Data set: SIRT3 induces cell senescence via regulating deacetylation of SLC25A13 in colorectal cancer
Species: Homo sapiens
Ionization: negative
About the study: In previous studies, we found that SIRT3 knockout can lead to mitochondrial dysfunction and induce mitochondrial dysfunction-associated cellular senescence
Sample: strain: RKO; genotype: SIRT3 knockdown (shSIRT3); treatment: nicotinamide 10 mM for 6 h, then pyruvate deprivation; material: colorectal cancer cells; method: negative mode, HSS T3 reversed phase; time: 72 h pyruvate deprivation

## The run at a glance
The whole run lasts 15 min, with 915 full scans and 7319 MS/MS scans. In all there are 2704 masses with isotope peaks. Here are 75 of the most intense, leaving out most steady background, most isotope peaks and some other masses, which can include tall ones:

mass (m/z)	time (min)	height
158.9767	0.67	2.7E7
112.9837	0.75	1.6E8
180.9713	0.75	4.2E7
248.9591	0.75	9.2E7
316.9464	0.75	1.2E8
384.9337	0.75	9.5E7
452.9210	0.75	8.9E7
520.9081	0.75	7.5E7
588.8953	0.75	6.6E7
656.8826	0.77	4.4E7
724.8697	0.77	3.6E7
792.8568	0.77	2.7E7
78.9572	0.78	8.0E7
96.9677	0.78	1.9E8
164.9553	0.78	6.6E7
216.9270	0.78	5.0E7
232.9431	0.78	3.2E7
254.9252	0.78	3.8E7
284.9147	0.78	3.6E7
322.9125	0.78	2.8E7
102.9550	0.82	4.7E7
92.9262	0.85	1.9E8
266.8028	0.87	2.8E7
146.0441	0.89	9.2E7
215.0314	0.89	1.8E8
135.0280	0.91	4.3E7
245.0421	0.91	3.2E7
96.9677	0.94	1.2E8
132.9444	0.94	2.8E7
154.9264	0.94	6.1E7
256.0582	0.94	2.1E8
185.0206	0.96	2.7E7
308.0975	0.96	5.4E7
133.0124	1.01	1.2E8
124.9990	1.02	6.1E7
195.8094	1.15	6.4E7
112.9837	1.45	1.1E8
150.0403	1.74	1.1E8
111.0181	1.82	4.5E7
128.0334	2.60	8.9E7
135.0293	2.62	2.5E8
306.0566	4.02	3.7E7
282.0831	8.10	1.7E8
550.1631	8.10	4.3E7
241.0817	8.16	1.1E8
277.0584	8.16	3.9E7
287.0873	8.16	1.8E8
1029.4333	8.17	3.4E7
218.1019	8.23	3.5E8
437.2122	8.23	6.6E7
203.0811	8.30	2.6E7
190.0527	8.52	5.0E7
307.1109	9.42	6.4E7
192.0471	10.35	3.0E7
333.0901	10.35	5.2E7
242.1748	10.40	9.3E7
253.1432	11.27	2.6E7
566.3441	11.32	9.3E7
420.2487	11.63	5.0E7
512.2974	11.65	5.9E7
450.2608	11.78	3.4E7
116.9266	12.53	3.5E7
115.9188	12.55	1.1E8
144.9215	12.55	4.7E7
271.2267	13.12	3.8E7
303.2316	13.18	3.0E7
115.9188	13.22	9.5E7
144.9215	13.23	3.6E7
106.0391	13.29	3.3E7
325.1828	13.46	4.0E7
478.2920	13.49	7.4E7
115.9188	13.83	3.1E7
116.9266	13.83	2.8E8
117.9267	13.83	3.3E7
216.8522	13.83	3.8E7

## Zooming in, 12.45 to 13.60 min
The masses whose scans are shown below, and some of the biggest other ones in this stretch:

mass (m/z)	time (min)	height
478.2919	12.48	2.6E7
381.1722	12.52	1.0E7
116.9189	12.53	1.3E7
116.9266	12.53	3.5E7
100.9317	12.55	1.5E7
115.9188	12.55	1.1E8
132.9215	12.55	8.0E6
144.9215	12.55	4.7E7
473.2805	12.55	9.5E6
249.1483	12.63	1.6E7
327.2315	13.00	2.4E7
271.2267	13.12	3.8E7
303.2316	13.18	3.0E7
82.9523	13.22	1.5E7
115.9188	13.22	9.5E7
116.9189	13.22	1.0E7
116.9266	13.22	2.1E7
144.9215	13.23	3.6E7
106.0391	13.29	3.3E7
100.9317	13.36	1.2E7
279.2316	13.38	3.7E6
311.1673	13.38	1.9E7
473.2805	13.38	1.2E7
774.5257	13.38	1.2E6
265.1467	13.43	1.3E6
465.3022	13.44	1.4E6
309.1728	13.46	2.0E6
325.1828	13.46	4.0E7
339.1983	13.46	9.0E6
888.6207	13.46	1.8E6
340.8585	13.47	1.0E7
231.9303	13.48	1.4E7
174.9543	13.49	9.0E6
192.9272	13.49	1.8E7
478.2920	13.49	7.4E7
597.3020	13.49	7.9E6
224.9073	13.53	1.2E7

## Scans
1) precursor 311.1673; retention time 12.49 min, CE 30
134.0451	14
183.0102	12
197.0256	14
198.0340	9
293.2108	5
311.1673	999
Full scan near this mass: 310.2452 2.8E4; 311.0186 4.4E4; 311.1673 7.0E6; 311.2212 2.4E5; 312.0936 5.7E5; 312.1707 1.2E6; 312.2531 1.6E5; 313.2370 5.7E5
Ion formula C17H27O3S-; adduct and structure open. (p = 0.98). Class: Benzene and substituted derivatives.
Annotated peaks: 311.1673 C17H27O3S- (precursor) | 198.0340 C9H10O3S-• | 197.0256 C9H9O3S- | 183.0102 C8H7O3S-

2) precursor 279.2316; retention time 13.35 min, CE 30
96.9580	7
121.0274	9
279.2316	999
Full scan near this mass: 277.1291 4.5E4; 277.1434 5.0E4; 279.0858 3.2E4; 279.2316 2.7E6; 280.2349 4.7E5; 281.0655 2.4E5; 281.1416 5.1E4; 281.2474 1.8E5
Tentative composition C18H31O2-. This ion alone may not settle the call.

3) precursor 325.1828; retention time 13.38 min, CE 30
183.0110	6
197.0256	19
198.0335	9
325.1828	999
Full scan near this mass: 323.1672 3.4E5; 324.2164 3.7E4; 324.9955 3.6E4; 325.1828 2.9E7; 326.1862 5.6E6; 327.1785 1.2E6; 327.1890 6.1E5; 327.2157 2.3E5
Ion C18H29O3S-, likely [M-H]- of C18H30O3S; structure open. (p = 0.99). Class: Benzene and substituted derivatives.
Annotated peaks: 325.1828 C18H29O3S- (precursor) | 198.0335 C9H10O3S-• | 197.0256 C9H9O3S- | 183.0110 C8H7O3S-
Chance of each structure for C18H30O3S [M-H]-: 4-dodecan-3-ylbenzenesulfonic acid, CCCCCCCCCC(CC)c1ccc(S(=O)(=O)O)cc1: 0.28 | not listed: 0.72

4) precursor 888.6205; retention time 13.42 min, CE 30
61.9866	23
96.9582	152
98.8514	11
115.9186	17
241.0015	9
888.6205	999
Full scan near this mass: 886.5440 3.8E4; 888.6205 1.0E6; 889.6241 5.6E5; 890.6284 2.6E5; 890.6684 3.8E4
Ion formula C48H90NO11S-; adduct and structure open.

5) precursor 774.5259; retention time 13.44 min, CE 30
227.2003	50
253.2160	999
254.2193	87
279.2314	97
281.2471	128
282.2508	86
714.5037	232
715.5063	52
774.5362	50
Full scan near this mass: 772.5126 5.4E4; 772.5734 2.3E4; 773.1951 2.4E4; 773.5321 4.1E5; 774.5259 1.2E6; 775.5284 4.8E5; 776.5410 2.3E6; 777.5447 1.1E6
Level 3: PC 16:1_16:1 | C40H76NO8P | [M+HCOO]-.
Annotated peaks: 714.5037 C39H73NO8P- loss of C2H4O2 | 281.2471 C18H33O2- | 279.2314 C18H31O2- | 253.2160 C16H29O2- | 227.2003 C14H27O2-

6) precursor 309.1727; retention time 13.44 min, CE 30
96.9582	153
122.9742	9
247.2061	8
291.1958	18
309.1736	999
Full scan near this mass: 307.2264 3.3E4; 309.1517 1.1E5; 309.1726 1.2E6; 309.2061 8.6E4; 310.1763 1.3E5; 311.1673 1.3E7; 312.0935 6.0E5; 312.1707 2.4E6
Ion formula C14H29O5S-; adduct and structure open. A better scan would help confirm this.

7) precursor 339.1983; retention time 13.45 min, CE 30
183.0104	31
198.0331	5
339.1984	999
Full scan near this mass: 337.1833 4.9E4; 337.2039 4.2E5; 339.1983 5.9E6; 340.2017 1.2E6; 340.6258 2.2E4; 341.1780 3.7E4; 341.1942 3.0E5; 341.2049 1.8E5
Tentative composition C19H31O3S-. (p = 0.54).
Annotated peaks: 339.1984 C19H31O3S- (precursor) | 183.0104 C8H7O3S-
Chance of each structure for C19H32O3S [M-H]-: 4-tridecan-3-ylbenzenesulfonic acid, CCCCCCCCCCC(CC)c1ccc(S(=O)(=O)O)cc1: 0.08 | 4-(6-methyldodecan-3-yl)benzenesulfonic acid, CCCCCCC(C)CCC(CC)c1ccc(S(=O)(=O)O)cc1: 0.05 | not listed: 0.87

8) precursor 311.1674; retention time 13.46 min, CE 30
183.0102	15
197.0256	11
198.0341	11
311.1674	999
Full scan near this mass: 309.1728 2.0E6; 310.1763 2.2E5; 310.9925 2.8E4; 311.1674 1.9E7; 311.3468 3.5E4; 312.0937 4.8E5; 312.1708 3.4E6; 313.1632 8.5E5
Ion formula C17H27O3S-; adduct and structure open. (p = 0.92). Class: Benzene and substituted derivatives.
Annotated peaks: 311.1674 C17H27O3S- (precursor) | 198.0341 C9H10O3S-• | 197.0256 C9H9O3S- | 183.0102 C8H7O3S-

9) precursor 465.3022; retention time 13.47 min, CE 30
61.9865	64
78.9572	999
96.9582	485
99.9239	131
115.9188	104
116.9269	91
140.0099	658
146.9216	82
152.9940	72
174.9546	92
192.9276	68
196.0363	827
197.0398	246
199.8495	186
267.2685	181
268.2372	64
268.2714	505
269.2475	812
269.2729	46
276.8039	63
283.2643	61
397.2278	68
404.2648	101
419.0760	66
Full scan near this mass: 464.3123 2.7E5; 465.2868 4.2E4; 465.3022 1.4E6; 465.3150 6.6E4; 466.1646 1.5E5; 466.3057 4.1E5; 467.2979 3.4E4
Tentative composition C27H45O4S-.

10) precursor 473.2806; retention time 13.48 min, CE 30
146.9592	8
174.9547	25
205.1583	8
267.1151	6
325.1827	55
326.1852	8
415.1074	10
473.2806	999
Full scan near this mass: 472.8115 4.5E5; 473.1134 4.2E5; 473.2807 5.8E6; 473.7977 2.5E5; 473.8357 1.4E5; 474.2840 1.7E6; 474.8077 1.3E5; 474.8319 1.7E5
Ion formula C28H42O4P-; adduct and structure open. A better scan would help confirm this.

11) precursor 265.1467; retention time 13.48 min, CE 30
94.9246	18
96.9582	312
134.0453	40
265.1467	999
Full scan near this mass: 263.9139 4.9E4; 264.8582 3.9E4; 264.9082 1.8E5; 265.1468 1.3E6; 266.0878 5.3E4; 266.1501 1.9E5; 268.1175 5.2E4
Tentative composition C12H25O4S-.

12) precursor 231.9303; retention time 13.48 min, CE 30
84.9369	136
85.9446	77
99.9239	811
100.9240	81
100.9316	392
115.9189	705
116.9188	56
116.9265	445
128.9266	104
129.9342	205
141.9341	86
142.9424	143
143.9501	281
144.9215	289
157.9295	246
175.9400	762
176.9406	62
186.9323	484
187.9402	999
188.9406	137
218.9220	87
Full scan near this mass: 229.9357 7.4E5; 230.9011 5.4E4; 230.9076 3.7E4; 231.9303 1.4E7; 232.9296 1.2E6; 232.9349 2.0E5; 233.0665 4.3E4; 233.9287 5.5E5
Reads as inorganic or metal-containing ion. (p = 0.80)

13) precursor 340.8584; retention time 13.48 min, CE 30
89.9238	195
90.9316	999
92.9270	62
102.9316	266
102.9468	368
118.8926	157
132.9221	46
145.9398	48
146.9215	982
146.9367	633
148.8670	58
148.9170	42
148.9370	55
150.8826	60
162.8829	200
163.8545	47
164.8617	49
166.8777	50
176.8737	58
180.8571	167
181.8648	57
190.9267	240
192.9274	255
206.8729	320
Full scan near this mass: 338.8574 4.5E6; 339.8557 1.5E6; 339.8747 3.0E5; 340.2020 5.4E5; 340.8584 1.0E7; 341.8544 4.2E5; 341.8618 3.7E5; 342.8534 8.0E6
Reads as inorganic or metal-containing ion. (p = 0.80)

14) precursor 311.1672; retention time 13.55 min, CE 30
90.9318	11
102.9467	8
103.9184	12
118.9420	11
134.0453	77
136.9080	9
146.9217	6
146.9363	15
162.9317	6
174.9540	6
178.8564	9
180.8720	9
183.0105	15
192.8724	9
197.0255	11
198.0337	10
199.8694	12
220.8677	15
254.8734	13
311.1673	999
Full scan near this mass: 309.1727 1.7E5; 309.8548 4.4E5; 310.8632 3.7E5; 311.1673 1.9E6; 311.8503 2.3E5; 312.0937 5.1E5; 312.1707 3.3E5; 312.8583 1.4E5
Ion formula C17H27O3S-; adduct and structure open.

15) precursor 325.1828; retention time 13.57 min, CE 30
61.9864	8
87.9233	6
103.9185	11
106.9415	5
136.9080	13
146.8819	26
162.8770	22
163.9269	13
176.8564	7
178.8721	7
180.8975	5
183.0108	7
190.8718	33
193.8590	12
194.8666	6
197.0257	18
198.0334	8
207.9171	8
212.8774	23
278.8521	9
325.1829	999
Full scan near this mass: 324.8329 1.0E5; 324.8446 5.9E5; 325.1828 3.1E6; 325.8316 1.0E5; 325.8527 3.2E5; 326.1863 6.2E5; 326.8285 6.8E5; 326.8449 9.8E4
Ion formula C18H29O3S-; adduct and structure open.

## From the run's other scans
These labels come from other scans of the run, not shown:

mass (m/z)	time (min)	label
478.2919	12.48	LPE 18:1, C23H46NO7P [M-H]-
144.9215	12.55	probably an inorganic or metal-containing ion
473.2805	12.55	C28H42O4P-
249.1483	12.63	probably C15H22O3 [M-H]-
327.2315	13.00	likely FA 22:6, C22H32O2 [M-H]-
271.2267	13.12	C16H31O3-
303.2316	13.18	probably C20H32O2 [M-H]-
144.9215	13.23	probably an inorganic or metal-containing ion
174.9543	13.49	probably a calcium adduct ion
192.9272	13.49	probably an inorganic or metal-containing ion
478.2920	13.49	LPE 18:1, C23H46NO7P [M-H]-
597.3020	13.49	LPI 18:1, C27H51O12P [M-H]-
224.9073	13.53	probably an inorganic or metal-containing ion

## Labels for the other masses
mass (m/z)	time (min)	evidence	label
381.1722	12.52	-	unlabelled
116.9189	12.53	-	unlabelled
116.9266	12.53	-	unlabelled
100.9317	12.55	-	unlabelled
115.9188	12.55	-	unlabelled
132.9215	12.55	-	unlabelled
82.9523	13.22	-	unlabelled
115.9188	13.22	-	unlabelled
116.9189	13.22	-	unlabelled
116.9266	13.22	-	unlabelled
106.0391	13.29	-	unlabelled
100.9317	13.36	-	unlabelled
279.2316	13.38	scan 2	tentatively C18H31O2-
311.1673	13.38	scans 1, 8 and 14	C17H27O3S-
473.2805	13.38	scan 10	probably C28H42O4P-
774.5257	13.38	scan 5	PC 16:1_16:1, C40H76NO8P [M+HCOO]-
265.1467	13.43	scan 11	tentatively C12H25O4S-
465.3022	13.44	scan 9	tentatively C27H45O4S-
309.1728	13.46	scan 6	probably C14H29O5S-
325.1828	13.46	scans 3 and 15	probably C18H30O3S [M-H]-
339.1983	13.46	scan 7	tentatively C19H31O3S-
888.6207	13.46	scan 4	probably C48H90NO11S-
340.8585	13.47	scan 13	probably an inorganic or metal-containing ion
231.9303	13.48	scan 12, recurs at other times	probably an inorganic or metal-containing ion (perhaps background, or a peak's tail)